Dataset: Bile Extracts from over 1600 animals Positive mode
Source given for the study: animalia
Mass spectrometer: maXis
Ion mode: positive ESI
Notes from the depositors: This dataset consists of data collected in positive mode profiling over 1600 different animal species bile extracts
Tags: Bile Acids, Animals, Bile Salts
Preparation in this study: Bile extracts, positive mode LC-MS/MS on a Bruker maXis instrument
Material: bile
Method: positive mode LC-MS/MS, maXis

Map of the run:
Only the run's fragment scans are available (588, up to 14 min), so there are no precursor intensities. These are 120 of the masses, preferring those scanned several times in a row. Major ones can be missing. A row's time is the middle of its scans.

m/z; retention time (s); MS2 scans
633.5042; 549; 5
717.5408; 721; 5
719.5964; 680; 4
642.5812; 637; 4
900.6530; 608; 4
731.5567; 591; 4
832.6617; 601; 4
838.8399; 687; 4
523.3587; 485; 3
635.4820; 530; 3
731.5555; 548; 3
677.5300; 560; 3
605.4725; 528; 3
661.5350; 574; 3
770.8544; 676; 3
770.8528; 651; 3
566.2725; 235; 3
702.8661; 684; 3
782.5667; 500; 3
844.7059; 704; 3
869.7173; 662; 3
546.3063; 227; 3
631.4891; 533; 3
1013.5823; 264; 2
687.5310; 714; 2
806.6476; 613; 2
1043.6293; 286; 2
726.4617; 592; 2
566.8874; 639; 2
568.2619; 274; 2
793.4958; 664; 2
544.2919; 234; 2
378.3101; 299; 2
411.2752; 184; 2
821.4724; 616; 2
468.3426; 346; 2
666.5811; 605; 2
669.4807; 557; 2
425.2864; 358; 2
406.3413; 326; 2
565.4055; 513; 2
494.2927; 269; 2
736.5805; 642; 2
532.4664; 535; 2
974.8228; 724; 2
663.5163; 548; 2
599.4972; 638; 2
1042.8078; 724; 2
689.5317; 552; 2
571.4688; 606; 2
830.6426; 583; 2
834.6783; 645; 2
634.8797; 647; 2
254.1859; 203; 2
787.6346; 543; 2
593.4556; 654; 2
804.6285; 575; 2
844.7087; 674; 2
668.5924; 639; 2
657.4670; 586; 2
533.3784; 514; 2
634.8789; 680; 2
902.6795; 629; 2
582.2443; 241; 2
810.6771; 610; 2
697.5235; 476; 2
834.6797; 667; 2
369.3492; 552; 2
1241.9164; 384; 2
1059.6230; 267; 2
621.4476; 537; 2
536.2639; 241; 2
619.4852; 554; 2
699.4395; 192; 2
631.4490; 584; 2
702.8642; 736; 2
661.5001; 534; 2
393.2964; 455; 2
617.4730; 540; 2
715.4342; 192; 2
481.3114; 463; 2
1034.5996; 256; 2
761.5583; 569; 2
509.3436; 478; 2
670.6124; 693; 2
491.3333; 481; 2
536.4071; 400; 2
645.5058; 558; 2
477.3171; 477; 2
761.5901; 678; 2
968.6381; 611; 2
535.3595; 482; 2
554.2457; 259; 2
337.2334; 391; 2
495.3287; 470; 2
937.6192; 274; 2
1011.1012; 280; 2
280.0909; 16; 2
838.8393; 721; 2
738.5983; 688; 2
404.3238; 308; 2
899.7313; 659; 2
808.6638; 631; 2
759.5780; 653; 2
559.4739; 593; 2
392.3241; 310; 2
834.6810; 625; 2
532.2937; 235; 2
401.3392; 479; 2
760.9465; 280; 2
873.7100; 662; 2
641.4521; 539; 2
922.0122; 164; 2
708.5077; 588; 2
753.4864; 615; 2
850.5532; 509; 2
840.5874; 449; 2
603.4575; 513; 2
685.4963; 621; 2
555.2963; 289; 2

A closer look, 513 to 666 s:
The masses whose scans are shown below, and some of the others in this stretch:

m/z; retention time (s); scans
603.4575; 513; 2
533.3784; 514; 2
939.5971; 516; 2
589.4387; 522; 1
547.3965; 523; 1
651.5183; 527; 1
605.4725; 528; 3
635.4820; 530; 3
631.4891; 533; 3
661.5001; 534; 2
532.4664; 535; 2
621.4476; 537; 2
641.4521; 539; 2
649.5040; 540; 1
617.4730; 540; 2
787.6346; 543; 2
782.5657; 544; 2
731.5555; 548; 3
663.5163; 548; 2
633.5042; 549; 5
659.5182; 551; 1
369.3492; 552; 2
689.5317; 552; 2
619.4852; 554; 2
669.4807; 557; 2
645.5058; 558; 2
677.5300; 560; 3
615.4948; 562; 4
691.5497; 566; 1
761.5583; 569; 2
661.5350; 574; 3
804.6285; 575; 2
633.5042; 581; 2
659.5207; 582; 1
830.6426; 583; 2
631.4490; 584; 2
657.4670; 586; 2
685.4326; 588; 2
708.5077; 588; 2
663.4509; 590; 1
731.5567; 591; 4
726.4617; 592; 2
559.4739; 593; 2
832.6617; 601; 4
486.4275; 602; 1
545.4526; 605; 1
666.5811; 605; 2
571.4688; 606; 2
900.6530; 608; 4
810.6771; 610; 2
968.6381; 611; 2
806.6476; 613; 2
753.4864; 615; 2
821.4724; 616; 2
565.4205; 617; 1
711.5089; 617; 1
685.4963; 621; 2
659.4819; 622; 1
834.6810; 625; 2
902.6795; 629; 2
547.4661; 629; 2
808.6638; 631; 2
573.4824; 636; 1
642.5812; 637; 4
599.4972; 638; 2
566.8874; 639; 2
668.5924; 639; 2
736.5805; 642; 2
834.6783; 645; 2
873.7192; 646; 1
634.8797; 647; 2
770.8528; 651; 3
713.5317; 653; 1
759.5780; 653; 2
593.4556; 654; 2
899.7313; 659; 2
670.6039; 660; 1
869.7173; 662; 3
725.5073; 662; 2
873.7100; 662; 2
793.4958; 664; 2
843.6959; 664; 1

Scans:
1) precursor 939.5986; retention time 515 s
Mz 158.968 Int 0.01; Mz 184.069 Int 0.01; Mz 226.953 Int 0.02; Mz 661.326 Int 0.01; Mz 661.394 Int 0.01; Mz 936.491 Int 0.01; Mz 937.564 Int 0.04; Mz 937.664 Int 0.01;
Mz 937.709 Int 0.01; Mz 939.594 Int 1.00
Best ion formula, uncertain: C49H89NaO13P+. A better scan would help confirm this.

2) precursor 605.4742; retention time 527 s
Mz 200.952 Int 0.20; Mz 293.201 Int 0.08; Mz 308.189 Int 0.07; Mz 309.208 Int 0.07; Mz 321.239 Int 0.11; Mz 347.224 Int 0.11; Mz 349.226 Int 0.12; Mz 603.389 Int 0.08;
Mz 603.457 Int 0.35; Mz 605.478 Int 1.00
Best ion formula, uncertain: C35H66NaO6+. A better scan would help confirm this.

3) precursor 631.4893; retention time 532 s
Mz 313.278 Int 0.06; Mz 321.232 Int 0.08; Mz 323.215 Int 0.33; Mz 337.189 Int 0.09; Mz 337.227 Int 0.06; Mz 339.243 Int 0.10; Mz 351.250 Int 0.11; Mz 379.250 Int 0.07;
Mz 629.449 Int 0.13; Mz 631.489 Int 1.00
Best ion formula, uncertain: C39H67O6+. A better scan would help confirm this.

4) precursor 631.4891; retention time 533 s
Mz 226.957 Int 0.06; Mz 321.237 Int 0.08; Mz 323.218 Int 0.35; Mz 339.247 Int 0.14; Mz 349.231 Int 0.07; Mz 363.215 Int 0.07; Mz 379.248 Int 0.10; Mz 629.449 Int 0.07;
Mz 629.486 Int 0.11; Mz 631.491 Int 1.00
Best ion formula, uncertain: C39H67O6+. A better scan would help confirm this.

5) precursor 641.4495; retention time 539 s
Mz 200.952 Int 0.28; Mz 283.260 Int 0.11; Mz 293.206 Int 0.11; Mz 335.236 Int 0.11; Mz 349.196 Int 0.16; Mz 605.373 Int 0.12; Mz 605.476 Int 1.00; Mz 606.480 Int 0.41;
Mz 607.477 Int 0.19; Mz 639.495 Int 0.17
Neutral losses: HCl to 605.476. No confident formula. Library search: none.

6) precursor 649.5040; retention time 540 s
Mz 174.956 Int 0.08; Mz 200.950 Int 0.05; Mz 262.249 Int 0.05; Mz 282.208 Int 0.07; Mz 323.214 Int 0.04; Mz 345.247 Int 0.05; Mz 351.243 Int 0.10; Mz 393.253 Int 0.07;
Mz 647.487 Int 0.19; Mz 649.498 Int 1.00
No confident formula. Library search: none.

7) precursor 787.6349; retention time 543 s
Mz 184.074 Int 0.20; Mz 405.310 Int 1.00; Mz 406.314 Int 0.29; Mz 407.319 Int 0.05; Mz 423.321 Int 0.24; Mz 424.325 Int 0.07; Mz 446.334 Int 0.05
Best ion formula, uncertain: C54H84NaO2+. A better scan would help confirm this.

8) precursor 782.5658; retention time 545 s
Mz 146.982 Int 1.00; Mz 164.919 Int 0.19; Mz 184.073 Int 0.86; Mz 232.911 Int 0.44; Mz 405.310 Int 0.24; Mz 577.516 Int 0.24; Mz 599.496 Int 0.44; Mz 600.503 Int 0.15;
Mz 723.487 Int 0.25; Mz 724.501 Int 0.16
Ion C42H82NNaO8P+, likely [M+Na]+ of C42H82NO8P; structure open.
Peak formulas, by exact mass: m/z 146.982 C2H5NaO4P+

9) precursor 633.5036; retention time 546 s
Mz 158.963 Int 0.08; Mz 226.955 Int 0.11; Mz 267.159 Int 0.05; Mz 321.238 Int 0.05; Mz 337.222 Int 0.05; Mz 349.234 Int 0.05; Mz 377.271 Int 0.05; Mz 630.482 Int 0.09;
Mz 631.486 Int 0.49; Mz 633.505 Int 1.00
Formula candidates: C34H69N2O8+ 0.11. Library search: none.

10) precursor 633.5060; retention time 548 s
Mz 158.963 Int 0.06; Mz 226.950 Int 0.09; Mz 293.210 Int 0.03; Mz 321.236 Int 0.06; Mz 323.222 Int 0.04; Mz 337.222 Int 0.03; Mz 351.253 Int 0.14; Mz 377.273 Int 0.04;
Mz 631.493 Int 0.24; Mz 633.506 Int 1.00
Best ion formula, uncertain: C39H69O6+.

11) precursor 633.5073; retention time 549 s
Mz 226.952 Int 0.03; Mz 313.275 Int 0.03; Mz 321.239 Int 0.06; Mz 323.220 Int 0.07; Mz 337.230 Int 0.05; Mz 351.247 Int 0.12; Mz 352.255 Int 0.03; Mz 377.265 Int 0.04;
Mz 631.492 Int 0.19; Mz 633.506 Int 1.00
Best ion formula, uncertain: C39H69O6+. Another ion of the same compound would help confirm this.

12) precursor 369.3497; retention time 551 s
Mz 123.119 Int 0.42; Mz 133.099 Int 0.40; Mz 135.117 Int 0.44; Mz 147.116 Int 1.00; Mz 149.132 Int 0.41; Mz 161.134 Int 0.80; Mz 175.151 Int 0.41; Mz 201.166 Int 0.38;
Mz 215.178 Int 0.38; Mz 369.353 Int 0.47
Ion formula C27H45+; adduct and structure open.

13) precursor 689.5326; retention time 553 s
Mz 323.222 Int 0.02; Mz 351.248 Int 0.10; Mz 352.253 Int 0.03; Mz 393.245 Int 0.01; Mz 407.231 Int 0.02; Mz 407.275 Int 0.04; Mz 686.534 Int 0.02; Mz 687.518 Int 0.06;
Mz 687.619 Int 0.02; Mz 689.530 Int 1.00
Best ion formula, uncertain: C40H74NaO7+. A better scan would help confirm this.

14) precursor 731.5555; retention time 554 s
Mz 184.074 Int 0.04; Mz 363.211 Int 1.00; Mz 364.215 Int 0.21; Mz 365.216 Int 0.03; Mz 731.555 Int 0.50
Formula candidates: C41H80O8P+ 0.53. Top candidate: [M+H]+ of C41H79O8P. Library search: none.

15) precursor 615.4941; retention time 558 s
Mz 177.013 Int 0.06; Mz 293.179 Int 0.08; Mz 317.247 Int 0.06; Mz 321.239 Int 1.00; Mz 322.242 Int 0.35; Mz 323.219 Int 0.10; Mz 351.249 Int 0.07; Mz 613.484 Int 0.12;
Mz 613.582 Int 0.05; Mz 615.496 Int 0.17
Ion C37H68NaO5+, likely [M+Na]+ of C37H68O5; structure open. A better scan would help confirm this.
Peak formulas, by exact mass: m/z 321.239 C18H34NaO3+ | m/z 323.219 C17H32NaO4+ | m/z 351.249 C19H36NaO4+ | m/z 615.496 C37H68NaO5+ (precursor)
Structure candidates for C37H68O5 [M+Na]+, most likely first: CCCCCCC(O)CC=CCCCCCCCC(=O)OC(CC=CCCCCCCCC(=O)OC)CCCCCC 0.23 | 17,18,19-trihydroxyheptatriaconta-7,28-diene-16,20-dione, CCCCCCC=CCCCCCCCC(=O)C(O)C(O)C(O)C(=O)CCCCCCCC=CCCCCCCCC 0.03 | none of these 0.74

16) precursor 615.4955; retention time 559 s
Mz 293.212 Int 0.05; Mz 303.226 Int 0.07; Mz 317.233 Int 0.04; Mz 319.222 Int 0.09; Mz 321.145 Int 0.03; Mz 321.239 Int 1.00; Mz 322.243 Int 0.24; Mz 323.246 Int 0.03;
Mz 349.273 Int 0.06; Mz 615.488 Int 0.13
Ion C37H68NaO5+, likely [M+Na]+ of C37H68O5; structure open.
Peak formulas, by exact mass: m/z 293.212 C18H29O3+ | m/z 317.233 C17H33O5+ | m/z 321.239 C18H34NaO3+
Structure candidates for C37H68O5 [M+Na]+, most likely first: CCCCCCC(O)CC=CCCCCCCCC(=O)OC(CC=CCCCCCCCC(=O)OC)CCCCCC 0.28 | 17,18,19-trihydroxyheptatriaconta-7,28-diene-16,20-dione, CCCCCCC=CCCCCCCCC(=O)C(O)C(O)C(O)C(=O)CCCCCCCC=CCCCCCCCC 0.04 | none of these 0.68

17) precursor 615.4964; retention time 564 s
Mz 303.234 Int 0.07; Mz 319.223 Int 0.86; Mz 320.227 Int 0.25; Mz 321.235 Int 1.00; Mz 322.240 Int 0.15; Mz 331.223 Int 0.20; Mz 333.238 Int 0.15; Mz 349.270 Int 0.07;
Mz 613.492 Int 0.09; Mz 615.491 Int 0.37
Ion formula C37H68NaO5+; adduct and structure open. A better scan would help confirm this.

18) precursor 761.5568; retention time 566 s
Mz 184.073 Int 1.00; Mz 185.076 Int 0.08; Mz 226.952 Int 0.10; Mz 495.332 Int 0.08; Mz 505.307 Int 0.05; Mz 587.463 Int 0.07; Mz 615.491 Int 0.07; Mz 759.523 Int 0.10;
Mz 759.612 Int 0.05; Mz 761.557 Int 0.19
Ion C44H78N2O6P+, likely [M+H-H2O]+ of C44H79N2O7P; structure open.
Peak formulas, by exact mass: m/z 184.073 C5H15NO4P+ | m/z 495.332 C27H48N2O4P+ | m/z 505.307 C29H46O5P+ | m/z 587.463 C37H64O3P+ (C7H14N2O3 lost) | m/z 761.557 C44H78N2O6P+ (precursor)

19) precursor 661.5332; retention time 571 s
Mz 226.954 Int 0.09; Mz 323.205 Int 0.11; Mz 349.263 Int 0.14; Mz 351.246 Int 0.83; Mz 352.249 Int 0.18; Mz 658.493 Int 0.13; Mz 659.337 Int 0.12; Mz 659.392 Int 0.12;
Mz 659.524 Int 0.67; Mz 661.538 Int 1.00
Formula candidates: C36H73N2O8+ 0.10. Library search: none.

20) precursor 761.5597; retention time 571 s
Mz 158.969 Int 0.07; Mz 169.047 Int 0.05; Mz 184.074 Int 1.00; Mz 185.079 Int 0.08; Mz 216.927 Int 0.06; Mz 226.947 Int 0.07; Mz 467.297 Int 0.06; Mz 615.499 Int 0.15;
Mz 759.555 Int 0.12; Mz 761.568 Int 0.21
Best ion formula, uncertain: C44H78N2O6P+.
Peak formulas, by exact mass: m/z 184.074 C5H15NO4P+ | m/z 467.297 C26H44O5P+ | m/z 761.568 C44H78N2O6P+ (precursor)

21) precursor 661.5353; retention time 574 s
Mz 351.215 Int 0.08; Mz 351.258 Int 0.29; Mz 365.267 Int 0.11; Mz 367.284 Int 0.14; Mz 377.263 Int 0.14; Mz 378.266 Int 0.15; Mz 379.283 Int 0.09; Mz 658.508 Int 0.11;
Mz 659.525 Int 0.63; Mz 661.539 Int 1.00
Formula candidates: C36H73N2O8+ 0.21. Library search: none.

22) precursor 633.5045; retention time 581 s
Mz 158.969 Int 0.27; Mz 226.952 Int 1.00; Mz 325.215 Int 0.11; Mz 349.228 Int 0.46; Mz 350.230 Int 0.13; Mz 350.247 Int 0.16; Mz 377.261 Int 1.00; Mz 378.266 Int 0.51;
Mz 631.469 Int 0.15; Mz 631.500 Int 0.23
Best ion formula, uncertain: C34H69N2O8+. A better scan would help confirm this. Much of the strong signal is not assigned to this ion.

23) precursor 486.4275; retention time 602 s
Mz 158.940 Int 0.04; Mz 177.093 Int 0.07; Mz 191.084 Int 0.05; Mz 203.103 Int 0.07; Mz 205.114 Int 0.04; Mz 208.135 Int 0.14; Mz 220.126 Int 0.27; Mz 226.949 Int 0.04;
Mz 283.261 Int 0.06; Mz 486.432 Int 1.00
Formula candidates: C32H56NO2+ 0.60. Top candidate: [M+H]+ of C32H55NO2. Assuming C32H56NO2+: fragment formulas: 208.135 C12H18NO2+, 177.093 C11H13O2+. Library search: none.

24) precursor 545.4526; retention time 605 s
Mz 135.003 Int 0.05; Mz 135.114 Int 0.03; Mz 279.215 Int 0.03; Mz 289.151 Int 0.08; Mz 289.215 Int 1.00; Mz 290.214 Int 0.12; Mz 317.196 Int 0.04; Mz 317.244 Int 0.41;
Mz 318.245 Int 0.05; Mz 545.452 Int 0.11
Formula candidates: C30H61N2O6+ 0.15. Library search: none.

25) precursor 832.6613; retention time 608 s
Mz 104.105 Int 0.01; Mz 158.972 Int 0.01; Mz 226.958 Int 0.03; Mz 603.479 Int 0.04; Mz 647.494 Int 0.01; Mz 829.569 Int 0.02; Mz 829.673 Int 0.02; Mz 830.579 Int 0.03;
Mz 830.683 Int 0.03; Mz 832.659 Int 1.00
Ion formula C48H91NNaO8+; adduct and structure open. Another ion of the same compound would help confirm this.

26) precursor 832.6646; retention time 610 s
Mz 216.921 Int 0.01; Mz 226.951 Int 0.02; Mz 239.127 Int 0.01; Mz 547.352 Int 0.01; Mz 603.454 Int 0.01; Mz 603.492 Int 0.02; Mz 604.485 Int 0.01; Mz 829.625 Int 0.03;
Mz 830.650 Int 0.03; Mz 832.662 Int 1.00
Ion formula C48H91NNaO8+; adduct and structure open. Another ion of the same compound would help confirm this.

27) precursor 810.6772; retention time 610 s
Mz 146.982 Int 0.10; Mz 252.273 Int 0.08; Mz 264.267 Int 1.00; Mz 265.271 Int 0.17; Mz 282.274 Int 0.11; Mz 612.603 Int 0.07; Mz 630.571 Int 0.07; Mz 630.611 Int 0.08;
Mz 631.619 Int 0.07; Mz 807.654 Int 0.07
[M+H]+ of HexCer 18:1;O2/24:1, C48H91NO8 (rule-based lipid annotation).
Peak formulas, by exact mass: m/z 630.571 C37H76NO6+ (C11H16O2 lost) | m/z 631.619 C46H79+

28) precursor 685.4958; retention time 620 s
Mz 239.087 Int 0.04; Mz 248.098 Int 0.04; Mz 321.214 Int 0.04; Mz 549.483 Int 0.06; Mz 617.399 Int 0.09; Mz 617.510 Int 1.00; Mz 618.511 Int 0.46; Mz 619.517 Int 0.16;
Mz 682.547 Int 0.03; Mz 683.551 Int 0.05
Likely siloxane background ion. A better scan would help confirm this.

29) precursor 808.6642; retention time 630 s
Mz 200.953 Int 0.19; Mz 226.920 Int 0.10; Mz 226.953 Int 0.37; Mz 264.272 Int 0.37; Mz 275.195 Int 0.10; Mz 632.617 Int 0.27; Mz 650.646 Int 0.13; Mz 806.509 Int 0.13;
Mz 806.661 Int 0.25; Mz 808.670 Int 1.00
[M+H]+ of HexCer 18:1;O2/24:2, C48H89NO8 (rule-based lipid annotation).
Peak formulas, by exact mass: m/z 632.617 C45H78N+ | m/z 650.646 C42H84NO3+ (C6H6O5 lost) | m/z 808.670 C48H90NO8+ (precursor)

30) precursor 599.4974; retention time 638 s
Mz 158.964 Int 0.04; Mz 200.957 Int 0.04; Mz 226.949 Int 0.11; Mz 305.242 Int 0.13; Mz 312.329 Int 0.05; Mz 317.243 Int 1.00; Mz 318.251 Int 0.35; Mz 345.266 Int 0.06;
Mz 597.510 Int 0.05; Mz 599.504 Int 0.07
Formula candidates: C34H67N2O6+ 0.20. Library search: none.

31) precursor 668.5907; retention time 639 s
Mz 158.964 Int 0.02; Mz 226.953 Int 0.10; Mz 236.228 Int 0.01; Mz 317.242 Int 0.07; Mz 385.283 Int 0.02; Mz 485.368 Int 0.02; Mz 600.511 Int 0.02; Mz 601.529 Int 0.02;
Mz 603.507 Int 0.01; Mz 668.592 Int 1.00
Best ion formula, uncertain: C42H79NNaO3+. Another ion of the same compound would help confirm this.

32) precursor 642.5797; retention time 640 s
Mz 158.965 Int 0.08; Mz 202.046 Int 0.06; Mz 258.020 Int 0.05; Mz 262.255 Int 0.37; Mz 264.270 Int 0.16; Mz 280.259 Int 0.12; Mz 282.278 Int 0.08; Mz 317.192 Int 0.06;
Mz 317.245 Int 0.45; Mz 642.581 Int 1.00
Best ion formula, uncertain: C42H76NO3+. A better scan would help confirm this.

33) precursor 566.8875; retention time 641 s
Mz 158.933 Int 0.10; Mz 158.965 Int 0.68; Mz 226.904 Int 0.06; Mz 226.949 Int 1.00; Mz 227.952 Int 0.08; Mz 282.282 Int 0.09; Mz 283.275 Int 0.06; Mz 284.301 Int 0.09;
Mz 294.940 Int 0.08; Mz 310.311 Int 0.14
Likely salt cluster ion.

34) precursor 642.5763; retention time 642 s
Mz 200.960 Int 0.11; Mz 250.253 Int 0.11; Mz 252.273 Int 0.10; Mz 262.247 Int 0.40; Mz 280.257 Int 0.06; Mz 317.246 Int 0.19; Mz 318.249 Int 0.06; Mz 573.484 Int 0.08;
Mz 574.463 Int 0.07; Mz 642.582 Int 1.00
Best ion formula, uncertain: C42H76NO3+. A better scan would help confirm this.

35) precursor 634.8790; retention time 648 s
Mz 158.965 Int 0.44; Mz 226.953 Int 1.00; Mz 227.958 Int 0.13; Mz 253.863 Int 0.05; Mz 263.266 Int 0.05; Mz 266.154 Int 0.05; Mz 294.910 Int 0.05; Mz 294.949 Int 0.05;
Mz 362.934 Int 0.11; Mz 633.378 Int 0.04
Likely salt cluster ion.

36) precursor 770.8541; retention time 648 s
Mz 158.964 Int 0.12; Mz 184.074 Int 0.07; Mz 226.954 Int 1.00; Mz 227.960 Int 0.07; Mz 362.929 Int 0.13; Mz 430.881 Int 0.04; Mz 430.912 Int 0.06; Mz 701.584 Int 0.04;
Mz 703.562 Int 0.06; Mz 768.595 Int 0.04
Likely salt cluster ion.

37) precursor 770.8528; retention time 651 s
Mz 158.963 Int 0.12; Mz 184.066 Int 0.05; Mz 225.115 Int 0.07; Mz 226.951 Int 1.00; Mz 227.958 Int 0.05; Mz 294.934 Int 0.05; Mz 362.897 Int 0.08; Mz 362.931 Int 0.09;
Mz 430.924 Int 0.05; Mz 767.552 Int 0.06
Likely salt cluster ion. A better scan would help confirm this.

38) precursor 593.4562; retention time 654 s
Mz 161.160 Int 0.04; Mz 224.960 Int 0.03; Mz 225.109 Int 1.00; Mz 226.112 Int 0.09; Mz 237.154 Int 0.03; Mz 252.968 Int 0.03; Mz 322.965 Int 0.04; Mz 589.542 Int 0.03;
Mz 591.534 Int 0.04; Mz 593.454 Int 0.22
Best ion formula, uncertain: C37H62NaO4+. A better scan would help confirm this.
Peak formulas, by exact mass: m/z 225.109 C10H18NaO4+ | m/z 593.454 C37H62NaO4+ (precursor)
Structure candidates for C37H62O4 [M+Na]+, most likely first: CC(C)CCCC(C)C1CCC2C3CC=C4CC(OC(=O)CCCCCCCCC(=O)O)CCC4(C)C3CCC12C 0.24 | CCC(C)C(=O)OCCCCC(=O)OC1CCC2(C)C(=CCC3C2CCC2(C)C(C(C)CCCC(C)C)CCC32)C1 0.06 | CCCCCCOC(=O)CCC(=O)OC1CCC2(C)C(=CCC3C2CCC2(C)C(C(C)CCCC(C)C)CCC32)C1 0.04 | none of these 0.66

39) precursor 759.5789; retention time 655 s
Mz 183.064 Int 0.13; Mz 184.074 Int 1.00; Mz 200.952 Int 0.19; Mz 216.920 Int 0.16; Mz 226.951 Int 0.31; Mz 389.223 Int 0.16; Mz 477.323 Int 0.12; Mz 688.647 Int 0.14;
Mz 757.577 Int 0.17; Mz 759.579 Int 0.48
Tentatively the lipid SM 40:6;O2 (C45H81N2O6P, [M+H-H2O]+).
Peak formulas, by exact mass: m/z 184.074 C5H15NO4P+ | m/z 477.323 C27H46N2O3P+

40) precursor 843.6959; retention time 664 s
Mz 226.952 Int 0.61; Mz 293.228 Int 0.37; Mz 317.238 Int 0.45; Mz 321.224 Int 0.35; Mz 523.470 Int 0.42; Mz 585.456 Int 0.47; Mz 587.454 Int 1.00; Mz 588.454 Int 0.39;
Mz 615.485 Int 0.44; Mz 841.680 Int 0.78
Best ion formula, uncertain: C51H96NaO7+. The call may need more than this one scan.

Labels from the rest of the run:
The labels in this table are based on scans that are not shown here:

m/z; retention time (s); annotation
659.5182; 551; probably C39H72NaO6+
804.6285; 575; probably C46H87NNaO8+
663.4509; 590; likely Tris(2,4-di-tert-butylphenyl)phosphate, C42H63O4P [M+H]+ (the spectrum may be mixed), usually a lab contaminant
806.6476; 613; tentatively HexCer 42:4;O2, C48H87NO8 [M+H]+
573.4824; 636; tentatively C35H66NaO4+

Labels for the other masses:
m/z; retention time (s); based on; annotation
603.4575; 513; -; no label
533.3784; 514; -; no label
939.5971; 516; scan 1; tentatively C49H89NaO13P+
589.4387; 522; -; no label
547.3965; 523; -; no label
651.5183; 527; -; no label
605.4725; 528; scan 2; tentatively C35H66NaO6+
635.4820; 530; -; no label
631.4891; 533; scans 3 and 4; tentatively C39H67O6+
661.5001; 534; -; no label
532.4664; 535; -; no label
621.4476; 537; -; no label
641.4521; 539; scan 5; no label
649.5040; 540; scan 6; no label
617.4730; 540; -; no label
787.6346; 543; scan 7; tentatively C54H84NaO2+
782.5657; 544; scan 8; probably C42H82NO8P [M+Na]+
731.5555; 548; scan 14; no label
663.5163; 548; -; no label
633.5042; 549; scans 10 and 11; tentatively C39H69O6+
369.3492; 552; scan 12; probably C27H45+
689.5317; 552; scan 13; tentatively C40H74NaO7+
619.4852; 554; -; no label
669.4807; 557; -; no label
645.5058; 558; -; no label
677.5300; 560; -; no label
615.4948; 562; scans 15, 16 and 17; probably C37H68O5 [M+Na]+
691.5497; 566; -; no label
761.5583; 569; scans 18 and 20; probably C44H79N2O7P [M+H-H2O]+
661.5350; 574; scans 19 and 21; no label
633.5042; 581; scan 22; tentatively C34H69N2O8+ (the spectrum may be mixed)
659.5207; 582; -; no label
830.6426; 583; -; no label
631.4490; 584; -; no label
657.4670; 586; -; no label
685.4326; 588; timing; probably [M+Na]+ of the molecule that gives 663.4509 (likely Tris(2,4-di-tert-butylphenyl)phosphate), usually a lab contaminant
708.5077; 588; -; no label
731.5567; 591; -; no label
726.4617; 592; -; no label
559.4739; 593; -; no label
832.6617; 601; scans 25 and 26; probably C48H91NNaO8+
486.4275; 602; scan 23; no label
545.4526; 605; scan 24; no label
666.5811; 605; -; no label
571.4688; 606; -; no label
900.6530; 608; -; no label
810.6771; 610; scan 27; HexCer 18:1;O2/24:1, C48H91NO8 [M+H]+
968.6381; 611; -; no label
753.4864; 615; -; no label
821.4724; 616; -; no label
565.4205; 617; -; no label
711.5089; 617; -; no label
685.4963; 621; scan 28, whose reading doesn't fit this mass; no label
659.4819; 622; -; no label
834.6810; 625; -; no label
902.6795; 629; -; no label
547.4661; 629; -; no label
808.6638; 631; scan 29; HexCer 18:1;O2/24:2, C48H89NO8 [M+H]+
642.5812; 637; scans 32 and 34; tentatively C42H76NO3+
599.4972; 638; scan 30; no label
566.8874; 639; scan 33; probably a salt cluster ion
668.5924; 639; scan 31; tentatively C42H79NNaO3+
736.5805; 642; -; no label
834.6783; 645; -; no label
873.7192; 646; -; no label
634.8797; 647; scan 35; probably a salt cluster ion
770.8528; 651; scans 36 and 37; probably a salt cluster ion
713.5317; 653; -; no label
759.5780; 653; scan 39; tentatively SM 40:6;O2, C45H81N2O6P [M+H-H2O]+
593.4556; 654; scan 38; tentatively C37H62NaO4+
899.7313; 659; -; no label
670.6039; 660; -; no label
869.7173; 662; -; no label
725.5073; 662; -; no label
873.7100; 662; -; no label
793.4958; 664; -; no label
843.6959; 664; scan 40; tentatively C51H96NaO7+

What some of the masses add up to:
- At 590 s, 2 masses probably come from one molecule, likely Tris(2,4-di-tert-butylphenyl)phosphate (C42H63O4P), usually a lab contaminant: 663.4509 [M+H]+ and 685.4326 [M+Na]+.